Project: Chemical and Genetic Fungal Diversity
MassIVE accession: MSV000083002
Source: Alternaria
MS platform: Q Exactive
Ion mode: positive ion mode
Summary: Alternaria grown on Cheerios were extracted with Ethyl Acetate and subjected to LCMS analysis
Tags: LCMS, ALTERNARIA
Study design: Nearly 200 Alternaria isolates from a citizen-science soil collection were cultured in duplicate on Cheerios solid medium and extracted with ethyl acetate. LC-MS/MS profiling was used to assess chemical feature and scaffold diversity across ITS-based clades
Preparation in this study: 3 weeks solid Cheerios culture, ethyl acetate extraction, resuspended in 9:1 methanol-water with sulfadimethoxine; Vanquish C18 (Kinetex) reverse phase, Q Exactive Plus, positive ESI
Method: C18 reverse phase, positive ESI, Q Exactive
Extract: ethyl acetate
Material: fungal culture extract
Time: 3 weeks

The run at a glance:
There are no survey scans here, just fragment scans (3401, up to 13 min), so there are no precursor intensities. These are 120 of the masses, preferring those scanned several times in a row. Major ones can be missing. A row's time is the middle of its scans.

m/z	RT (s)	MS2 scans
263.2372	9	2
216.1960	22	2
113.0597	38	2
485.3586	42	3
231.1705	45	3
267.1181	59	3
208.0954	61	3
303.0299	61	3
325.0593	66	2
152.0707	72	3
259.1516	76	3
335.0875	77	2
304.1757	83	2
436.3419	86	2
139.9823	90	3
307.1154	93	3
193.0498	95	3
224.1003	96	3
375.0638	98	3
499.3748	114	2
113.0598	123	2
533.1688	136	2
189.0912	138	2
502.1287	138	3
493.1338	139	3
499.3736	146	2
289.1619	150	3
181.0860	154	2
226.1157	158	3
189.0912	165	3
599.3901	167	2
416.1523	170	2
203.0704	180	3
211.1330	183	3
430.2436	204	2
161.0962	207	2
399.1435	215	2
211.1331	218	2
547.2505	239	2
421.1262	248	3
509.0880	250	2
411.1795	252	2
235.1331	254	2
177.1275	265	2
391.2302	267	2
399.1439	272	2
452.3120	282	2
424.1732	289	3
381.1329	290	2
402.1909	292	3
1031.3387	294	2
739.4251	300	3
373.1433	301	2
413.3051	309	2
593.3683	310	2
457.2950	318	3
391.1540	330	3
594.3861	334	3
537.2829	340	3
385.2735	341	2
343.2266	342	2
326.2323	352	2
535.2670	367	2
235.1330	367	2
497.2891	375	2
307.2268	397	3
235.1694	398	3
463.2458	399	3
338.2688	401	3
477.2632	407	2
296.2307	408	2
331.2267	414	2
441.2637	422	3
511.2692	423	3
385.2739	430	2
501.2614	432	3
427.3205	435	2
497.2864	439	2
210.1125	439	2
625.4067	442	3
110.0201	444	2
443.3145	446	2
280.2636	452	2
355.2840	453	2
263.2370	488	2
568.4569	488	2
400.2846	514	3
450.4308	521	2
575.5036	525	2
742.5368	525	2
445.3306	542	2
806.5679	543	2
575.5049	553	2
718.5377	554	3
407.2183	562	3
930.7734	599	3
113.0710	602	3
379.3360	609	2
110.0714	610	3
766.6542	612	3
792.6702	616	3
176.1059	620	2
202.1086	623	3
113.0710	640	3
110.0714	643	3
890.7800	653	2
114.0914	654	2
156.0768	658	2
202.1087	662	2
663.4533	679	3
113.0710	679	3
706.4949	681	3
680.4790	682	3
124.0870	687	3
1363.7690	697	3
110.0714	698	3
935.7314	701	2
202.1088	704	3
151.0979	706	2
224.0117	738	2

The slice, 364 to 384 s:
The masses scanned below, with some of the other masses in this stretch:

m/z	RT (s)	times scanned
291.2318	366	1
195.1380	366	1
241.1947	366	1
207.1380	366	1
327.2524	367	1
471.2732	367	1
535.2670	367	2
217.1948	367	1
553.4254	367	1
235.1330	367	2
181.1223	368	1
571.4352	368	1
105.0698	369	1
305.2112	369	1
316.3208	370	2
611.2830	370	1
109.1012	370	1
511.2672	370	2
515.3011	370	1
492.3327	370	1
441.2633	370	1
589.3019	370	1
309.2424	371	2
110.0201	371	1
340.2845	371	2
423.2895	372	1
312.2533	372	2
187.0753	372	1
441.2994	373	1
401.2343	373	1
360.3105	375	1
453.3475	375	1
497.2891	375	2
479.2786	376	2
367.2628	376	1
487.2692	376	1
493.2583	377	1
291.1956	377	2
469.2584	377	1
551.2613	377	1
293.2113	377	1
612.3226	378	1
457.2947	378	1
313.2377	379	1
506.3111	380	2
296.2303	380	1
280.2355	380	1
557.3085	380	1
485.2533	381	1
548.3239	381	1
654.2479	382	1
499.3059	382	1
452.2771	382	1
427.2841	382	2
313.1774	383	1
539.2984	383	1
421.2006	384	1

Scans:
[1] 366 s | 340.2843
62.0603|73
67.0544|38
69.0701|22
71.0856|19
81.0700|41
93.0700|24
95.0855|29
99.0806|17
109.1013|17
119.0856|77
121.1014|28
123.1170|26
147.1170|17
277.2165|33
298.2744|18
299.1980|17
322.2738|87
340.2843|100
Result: Likely formula C20H37NO3 ([M+H]+, ion C20H38NO3+). (p = 0.88).
Assigned peaks: 62.0603 C2H8NO+; 67.0544 C5H7+; 69.0701 C5H9+; 71.0856 C5H11+; 81.0700 C6H9+; 93.0700 C7H9+; 95.0855 C7H11+; 99.0806 C6H11O+; 109.1013 C8H13+; 119.0856 C9H11+; 121.1014 C9H13+; 123.1170 C9H15+; 147.1170 C11H15+; 277.2165 C18H29O2+; 298.2744 C18H36NO2+; 322.2738 C20H36NO2+; 340.2843 precursor

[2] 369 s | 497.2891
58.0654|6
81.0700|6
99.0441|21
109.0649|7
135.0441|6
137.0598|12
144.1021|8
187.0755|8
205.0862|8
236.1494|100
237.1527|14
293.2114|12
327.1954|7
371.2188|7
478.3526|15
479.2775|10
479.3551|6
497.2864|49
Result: Best ion formula, uncertain: C30H41O6+. This scan alone may not settle the call.

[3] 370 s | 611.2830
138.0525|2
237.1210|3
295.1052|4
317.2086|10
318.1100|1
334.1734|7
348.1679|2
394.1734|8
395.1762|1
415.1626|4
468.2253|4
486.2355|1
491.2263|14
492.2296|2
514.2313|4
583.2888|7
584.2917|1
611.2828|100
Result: Best ion formula, uncertain: C33H40N4NaO6+. (p = 0.58).
Possible structures for C33H40N4O6 [M+Na]+ (probability): CC(C)C1NC(=O)C2CCCN2C(=O)C(Cc2ccccc2)NC(=O)C(Cc2ccccc2)OC(=O)C2CCCN2C1=O (in silico): 13%; none of these: 87%
Assigned peaks: 138.0525 C5H9NNaO2+; 237.1210 C10H18N2NaO3+; 295.1052 C15H16N2NaO3+; 317.2086 C18H30NaO3+; 318.1100 C18H17NNaO3+; 334.1734 C15H25N3NaO4+; 348.1679 C19H23N3NaO2+; 394.1734 C20H25N3NaO4+; 468.2253 C27H31N3NaO3+; 486.2355 C27H33N3NaO4+; 491.2263 C25H32N4NaO5+; 514.2313 C28H33N3NaO5+; 583.2888 C32H40N4NaO5+; 611.2828 precursor

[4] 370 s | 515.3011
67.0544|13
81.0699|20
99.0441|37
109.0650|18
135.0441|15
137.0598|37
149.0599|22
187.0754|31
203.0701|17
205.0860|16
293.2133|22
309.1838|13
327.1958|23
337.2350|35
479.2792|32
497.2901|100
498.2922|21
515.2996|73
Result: Best ion formula, uncertain: C30H43O7+. (p = 0.80).
Assigned peaks: 67.0544 C5H7+; 81.0699 C6H9+; 99.0441 C5H7O2+; 109.0650 C7H9O+; 135.0441 C8H7O2+; 137.0598 C8H9O2+; 149.0599 C9H9O2+; 187.0754 C12H11O2+; 203.0701 C12H11O3+; 205.0860 C12H13O3+; 327.1958 C21H27O3+; 479.2792 C30H39O5+; 497.2901 C30H41O6+; 515.2996 precursor

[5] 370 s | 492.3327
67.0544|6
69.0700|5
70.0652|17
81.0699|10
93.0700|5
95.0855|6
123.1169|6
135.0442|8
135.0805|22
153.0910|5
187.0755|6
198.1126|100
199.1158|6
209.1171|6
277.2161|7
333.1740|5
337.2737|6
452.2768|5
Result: Best ion formula, uncertain: C28H46NO6+. This scan alone may not settle the call. (p = 0.73).
Possible structures for C28H45NO6 [M+H]+ (probability): Mortieridinone, CCC(C)CC(C)C=C(C)C1OC(c2c(O)c(C3(O)CCC(O)CC3O)cn(C)c2=O)CCC1C: 42%; none of these: 58%
Assigned peaks: 67.0544 C5H7+; 69.0700 C5H9+; 70.0652 C4H8N+; 81.0699 C6H9+; 93.0700 C7H9+; 95.0855 C7H11+; 123.1169 C9H15+; 135.0442 C8H7O2+; 135.0805 C9H11O+; 153.0910 C9H13O2+; 187.0755 C12H11O2+; 198.1126 C10H16NO3+; 209.1171 C12H17O3+; 277.2161 C18H29O2+; 337.2737 C21H37O3+

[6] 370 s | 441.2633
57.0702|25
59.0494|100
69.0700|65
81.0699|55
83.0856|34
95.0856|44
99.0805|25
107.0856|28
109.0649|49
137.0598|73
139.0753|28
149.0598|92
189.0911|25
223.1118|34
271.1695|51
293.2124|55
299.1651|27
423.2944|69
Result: Best ion formula, uncertain: C27H37O5+. (p = 0.61).
Assigned peaks: 57.0702 C4H9+; 59.0494 C3H7O+; 69.0700 C5H9+; 81.0699 C6H9+; 83.0856 C6H11+; 95.0856 C7H11+; 99.0805 C6H11O+; 107.0856 C8H11+; 109.0649 C7H9O+; 137.0598 C8H9O2+; 139.0753 C8H11O2+; 149.0598 C9H9O2+; 189.0911 C12H13O2+; 223.1118 C16H15O+; 271.1695 C18H23O2+; 299.1651 C19H23O3+

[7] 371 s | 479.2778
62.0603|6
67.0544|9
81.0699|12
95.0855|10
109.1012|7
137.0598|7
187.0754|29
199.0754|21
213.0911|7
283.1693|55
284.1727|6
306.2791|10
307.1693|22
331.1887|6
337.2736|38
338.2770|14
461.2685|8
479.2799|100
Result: Best ion formula, uncertain: C28H40NaO5+. This ion alone may not settle the call. (p = 0.61).
Assigned peaks: 67.0544 C5H7+; 81.0699 C6H9+; 95.0855 C7H11+; 109.1012 C8H13+; 137.0598 C8H9O2+; 187.0754 C12H11O2+; 199.0754 C13H11O2+; 213.0911 C14H13O2+; 283.1693 C19H23O2+; 307.1693 C21H23O2+; 331.1887 C18H28NaO4+; 337.2736 C21H37O3+; 479.2799 precursor

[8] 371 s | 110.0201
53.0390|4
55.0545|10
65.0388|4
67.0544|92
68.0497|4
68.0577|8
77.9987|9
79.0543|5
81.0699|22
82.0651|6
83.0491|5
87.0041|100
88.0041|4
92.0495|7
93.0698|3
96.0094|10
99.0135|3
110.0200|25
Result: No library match. No confident formula.

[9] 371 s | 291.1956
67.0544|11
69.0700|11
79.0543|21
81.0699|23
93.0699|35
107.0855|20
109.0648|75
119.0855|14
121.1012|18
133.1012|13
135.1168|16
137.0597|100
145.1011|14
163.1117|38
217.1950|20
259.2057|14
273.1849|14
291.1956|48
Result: The ion is C18H27O3+. (p = 1.00).
Assigned peaks: 67.0544 C5H7+; 69.0700 C5H9+; 79.0543 C6H7+; 81.0699 C6H9+; 93.0699 C7H9+; 107.0855 C8H11+; 109.0648 C7H9O+; 119.0855 C9H11+; 121.1012 C9H13+; 133.1012 C10H13+; 135.1168 C10H15+; 137.0597 C8H9O2+; 145.1011 C11H13+; 163.1117 C11H15O+; 217.1950 C16H25+; 273.1849 C18H25O2+; 291.1956 precursor

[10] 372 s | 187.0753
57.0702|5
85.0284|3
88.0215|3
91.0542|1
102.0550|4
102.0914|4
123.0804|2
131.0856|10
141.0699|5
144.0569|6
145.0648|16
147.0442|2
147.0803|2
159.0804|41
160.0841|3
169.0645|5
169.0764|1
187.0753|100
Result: The ion is C12H11O2+. (p = 1.00).
Assigned peaks: 85.0284 C4H5O2+; 131.0856 C10H11+; 141.0699 C11H9+; 144.0569 C10H8O+•; 145.0648 C10H9O+; 147.0442 C9H7O2+; 159.0804 C11H11O+; 169.0645 C12H9O+; 187.0753 precursor

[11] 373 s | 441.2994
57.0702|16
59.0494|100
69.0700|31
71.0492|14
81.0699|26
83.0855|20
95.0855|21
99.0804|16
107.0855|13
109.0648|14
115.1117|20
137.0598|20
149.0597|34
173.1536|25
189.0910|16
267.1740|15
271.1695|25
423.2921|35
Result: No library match. No confident formula. By mass alone: 173.1536 C10H21O2+, 137.0598 C8H9O2+, 115.1117 C7H15O+, 109.0648 C7H9O+, 107.0855 C8H11+, 99.0804 C6H11O+, 95.0855 C7H11+, 83.0855 C6H11+, 81.0699 C6H9+, 71.0492 C4H7O+, 69.0700 C5H9+, 59.0494 C3H7O+, 57.0702 C4H9+.

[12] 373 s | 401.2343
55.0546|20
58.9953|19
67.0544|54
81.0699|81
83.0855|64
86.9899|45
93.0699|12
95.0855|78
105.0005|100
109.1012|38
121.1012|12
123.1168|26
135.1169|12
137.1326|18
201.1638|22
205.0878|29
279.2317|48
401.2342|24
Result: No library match. No confident formula. By mass alone: 137.1326 C10H17+, 135.1169 C10H15+, 123.1168 C9H15+, 121.1012 C9H13+, 109.1012 C8H13+, 95.0855 C7H11+, 93.0699 C7H9+, 83.0855 C6H11+, 81.0699 C6H9+, 67.0544 C5H7+, 55.0546 C4H7+.

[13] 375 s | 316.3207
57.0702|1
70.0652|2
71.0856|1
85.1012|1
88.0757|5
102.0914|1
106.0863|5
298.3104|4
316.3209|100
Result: The ion is C19H42NO2+. (p = 1.00).
Assigned peaks: 57.0702 C4H9+; 71.0856 C5H11+; 85.1012 C6H13+; 298.3104 C19H40NO+; 316.3209 precursor

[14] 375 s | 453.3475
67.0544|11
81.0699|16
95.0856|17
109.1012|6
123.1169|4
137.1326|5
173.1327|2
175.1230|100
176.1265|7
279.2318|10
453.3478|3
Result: Best ion formula, uncertain: C29H45N2O2+. (p = 0.82).
Assigned peaks: 67.0544 C5H7+; 81.0699 C6H9+; 95.0856 C7H11+; 109.1012 C8H13+; 123.1169 C9H15+; 137.1326 C10H17+; 175.1230 C11H15N2+; 279.2318 C18H31O2+; 453.3478 precursor

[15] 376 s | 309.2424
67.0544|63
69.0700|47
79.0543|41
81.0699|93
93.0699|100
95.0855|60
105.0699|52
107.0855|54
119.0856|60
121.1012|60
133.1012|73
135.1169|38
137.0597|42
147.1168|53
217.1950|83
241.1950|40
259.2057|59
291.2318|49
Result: The ion is C19H33O3+. (p = 1.00).
Assigned peaks: 67.0544 C5H7+; 69.0700 C5H9+; 79.0543 C6H7+; 81.0699 C6H9+; 93.0699 C7H9+; 95.0855 C7H11+; 105.0699 C8H9+; 107.0855 C8H11+; 119.0856 C9H11+; 121.1012 C9H13+; 133.1012 C10H13+; 135.1169 C10H15+; 137.0597 C8H9O2+; 147.1168 C11H15+; 217.1950 C16H25+; 241.1950 C18H25+; 259.2057 C18H27O+; 291.2318 C19H31O2+

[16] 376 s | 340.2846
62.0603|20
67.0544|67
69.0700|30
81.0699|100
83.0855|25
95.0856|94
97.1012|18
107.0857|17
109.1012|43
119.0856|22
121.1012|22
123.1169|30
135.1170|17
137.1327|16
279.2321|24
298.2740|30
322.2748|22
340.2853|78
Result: A weak lead: NAE 18:2;O, C20H37NO3, [M+H]+. (p = 0.54).
Assigned peaks: 62.0603 C2H8NO+; 67.0544 C5H7+; 69.0700 C5H9+; 81.0699 C6H9+; 83.0855 C6H11+; 95.0856 C7H11+; 97.1012 C7H13+; 107.0857 C8H11+; 109.1012 C8H13+; 119.0856 C9H11+; 121.1012 C9H13+; 123.1169 C9H15+; 135.1170 C10H15+; 137.1327 C10H17+; 279.2321 C18H31O2+; 298.2740 C18H36NO2+; 322.2748 C20H36NO2+; 340.2853 precursor

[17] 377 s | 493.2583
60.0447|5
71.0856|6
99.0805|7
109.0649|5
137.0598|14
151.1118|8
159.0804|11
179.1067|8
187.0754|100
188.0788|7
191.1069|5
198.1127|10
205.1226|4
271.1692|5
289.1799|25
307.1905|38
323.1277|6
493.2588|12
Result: Best ion formula, uncertain: C30H37O6+. (p = 0.76).
Assigned peaks: 71.0856 C5H11+; 99.0805 C6H11O+; 109.0649 C7H9O+; 137.0598 C8H9O2+; 151.1118 C10H15O+; 159.0804 C11H11O+; 179.1067 C11H15O2+; 187.0754 C12H11O2+; 191.1069 C12H15O2+; 205.1226 C13H17O2+; 271.1692 C18H23O2+; 289.1799 C18H25O3+; 307.1905 C18H27O4+; 323.1277 C20H19O4+; 493.2588 precursor

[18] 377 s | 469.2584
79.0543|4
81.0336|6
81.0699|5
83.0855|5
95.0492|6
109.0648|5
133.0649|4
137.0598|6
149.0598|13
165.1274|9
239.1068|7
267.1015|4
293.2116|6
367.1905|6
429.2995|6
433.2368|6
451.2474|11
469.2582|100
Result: Best ion formula, uncertain: C28H37O6+. (p = 0.72).
Assigned peaks: 79.0543 C6H7+; 81.0336 C5H5O+; 81.0699 C6H9+; 83.0855 C6H11+; 95.0492 C6H7O+; 109.0648 C7H9O+; 133.0649 C9H9O+; 137.0598 C8H9O2+; 149.0598 C9H9O2+; 165.1274 C11H17O+; 239.1068 C16H15O2+; 267.1015 C17H15O3+; 293.2116 C18H29O3+; 367.1905 C23H27O4+; 433.2368 C28H33O4+; 451.2474 C28H35O5+; 469.2582 precursor

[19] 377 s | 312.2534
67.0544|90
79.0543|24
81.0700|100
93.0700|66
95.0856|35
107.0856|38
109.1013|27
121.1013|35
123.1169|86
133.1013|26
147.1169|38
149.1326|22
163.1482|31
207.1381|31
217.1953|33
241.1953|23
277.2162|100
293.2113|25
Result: The ion is C18H34NO3+. (p = 1.00).
Assigned peaks: 67.0544 C5H7+; 79.0543 C6H7+; 81.0700 C6H9+; 93.0700 C7H9+; 95.0856 C7H11+; 107.0856 C8H11+; 109.1013 C8H13+; 121.1013 C9H13+; 123.1169 C9H15+; 133.1013 C10H13+; 147.1169 C11H15+; 149.1326 C11H17+; 163.1482 C12H19+; 217.1953 C16H25+; 241.1953 C18H25+; 277.2162 C18H29O2+

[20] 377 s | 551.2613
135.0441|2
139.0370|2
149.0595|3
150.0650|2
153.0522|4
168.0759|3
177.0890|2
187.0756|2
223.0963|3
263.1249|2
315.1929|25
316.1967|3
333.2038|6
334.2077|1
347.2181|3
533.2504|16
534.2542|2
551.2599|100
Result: Best ion formula, uncertain: C30H40NaO8+. (p = 0.63).
Assigned peaks: 135.0441 C8H7O2+; 139.0370 C5H8NaO3+; 149.0595 C9H9O2+; 153.0522 C6H10NaO3+; 177.0890 C9H14NaO2+; 187.0756 C12H11O2+; 223.0963 C12H15O4+; 263.1249 C13H20NaO4+; 315.1929 C18H28NaO3+; 333.2038 C18H30NaO4+; 533.2504 C30H38NaO7+; 551.2599 precursor

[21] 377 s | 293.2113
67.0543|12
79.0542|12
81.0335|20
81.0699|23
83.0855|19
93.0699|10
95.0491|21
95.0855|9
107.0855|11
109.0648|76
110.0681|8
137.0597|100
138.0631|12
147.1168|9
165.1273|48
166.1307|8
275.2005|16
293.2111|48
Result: The ion is C18H29O3+. (p = 0.99).
Assigned peaks: 67.0543 C5H7+; 79.0542 C6H7+; 81.0335 C5H5O+; 81.0699 C6H9+; 83.0855 C6H11+; 93.0699 C7H9+; 95.0491 C6H7O+; 95.0855 C7H11+; 107.0855 C8H11+; 109.0648 C7H9O+; 137.0597 C8H9O2+; 147.1168 C11H15+; 165.1273 C11H17O+; 275.2005 C18H27O2+; 293.2111 precursor

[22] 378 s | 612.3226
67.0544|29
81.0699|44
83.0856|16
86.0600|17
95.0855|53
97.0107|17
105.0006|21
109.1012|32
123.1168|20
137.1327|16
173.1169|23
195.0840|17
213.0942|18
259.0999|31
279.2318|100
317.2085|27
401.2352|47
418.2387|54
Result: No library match. No confident formula. By mass alone: 173.1169 C9H17O3+, 137.1327 C10H17+, 123.1168 C9H15+, 109.1012 C8H13+, 95.0855 C7H11+, 86.0600 C4H8NO+, 83.0856 C6H11+, 81.0699 C6H9+, 67.0544 C5H7+.

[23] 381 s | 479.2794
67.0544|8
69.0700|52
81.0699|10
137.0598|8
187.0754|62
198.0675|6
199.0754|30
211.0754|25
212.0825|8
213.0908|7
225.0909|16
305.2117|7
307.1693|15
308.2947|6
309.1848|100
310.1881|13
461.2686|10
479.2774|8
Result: Best ion formula, uncertain: C30H39O5+. (p = 0.63).
Assigned peaks: 67.0544 C5H7+; 69.0700 C5H9+; 81.0699 C6H9+; 137.0598 C8H9O2+; 187.0754 C12H11O2+; 199.0754 C13H11O2+; 211.0754 C14H11O2+; 213.0908 C14H13O2+; 225.0909 C15H13O2+; 305.2117 C19H29O3+; 307.1693 C21H23O2+; 309.1848 C21H25O2+; 461.2686 C30H37O4+; 479.2774 precursor

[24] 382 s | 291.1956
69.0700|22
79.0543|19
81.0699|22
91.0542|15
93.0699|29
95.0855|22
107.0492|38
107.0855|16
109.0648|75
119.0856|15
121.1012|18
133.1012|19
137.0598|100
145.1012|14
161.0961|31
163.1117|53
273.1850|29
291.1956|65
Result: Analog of Normethandrone (CC1(O)CCC2C3CCC4=CC(=O)CCC4C3CCC21C); mass difference +1.9793, +O -CH2. That gives C18H26O3 ([M+H]+). The link is tentative.
Assigned peaks: 69.0700 C5H9+; 79.0543 C6H7+; 81.0699 C6H9+; 91.0542 C7H7+; 93.0699 C7H9+; 95.0855 C7H11+; 107.0492 C7H7O+; 107.0855 C8H11+; 109.0648 C7H9O+; 119.0856 C9H11+; 121.1012 C9H13+; 133.1012 C10H13+; 137.0598 C8H9O2+; 145.1012 C11H13+; 161.0961 C11H13O+; 163.1117 C11H15O+; 273.1850 C18H25O2+; 291.1956 precursor

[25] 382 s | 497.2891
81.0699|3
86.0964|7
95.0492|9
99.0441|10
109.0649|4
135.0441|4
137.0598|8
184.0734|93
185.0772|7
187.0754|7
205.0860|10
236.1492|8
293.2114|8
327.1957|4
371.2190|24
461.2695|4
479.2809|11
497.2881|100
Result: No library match. No confident formula. By mass alone: 137.0598 C8H9O2+, 99.0441 C5H7O2+, 95.0492 C6H7O+, 86.0964 C5H12N+.

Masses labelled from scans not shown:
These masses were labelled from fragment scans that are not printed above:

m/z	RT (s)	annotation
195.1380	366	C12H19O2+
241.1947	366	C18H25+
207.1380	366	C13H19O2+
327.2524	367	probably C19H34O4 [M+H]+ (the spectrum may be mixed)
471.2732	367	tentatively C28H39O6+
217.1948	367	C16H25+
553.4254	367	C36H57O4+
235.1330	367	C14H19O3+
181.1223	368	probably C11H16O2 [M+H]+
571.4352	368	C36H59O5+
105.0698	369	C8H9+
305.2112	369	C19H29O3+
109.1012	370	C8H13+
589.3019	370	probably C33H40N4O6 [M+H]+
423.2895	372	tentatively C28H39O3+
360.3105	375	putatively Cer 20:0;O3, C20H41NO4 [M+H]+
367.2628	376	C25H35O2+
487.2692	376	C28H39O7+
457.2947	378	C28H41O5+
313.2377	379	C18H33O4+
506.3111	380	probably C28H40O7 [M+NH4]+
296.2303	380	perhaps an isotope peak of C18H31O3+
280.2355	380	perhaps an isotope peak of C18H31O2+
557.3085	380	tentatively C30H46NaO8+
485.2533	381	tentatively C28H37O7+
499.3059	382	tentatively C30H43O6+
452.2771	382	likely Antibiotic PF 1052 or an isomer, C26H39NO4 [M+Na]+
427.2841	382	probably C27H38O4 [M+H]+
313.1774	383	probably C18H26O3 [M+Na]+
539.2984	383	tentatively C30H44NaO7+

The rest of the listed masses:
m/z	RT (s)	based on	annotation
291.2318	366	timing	probably [M+H-2H2O]+ of the molecule that gives 327.2524 (C19H34O4)
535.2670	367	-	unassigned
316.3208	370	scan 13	C19H42NO2+
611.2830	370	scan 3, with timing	probably [M+Na]+ of the molecule that gives 589.3019 (C33H40N4O6)
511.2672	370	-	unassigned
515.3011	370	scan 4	tentatively C30H43O7+
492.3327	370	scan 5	tentatively C28H46NO6+
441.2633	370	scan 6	tentatively C27H37O5+
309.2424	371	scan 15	C19H33O3+
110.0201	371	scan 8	unassigned
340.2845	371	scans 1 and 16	tentatively NAE 18:2;O, C20H37NO3 [M+H]+
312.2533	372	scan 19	C18H34NO3+
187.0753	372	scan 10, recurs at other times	C12H11O2+ (perhaps background, or a peak's tail)
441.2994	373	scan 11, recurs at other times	unassigned (perhaps background, or a peak's tail)
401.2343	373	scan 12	unassigned
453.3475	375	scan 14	tentatively C29H45N2O2+
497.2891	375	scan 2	tentatively C30H41O6+
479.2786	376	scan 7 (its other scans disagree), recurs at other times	tentatively C28H40NaO5+ (perhaps background, or a peak's tail)
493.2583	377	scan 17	tentatively C30H37O6+
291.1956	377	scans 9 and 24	probably C18H26O3 [M+H]+
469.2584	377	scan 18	tentatively C28H37O6+
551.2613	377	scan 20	tentatively C30H40NaO8+
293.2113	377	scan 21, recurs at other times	C18H29O3+ (perhaps background, or a peak's tail)
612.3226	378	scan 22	unassigned
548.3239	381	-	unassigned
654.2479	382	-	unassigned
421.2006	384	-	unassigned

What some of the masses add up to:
- At 367 s, 2 masses probably come from one molecule, C19H34O4: 327.2524 [M+H]+ and 291.2318 [M+H-2H2O]+.
- At 370 s, 2 masses probably come from one molecule, C33H40N4O6: 589.3019 [M+H]+ and 611.2830 [M+Na]+.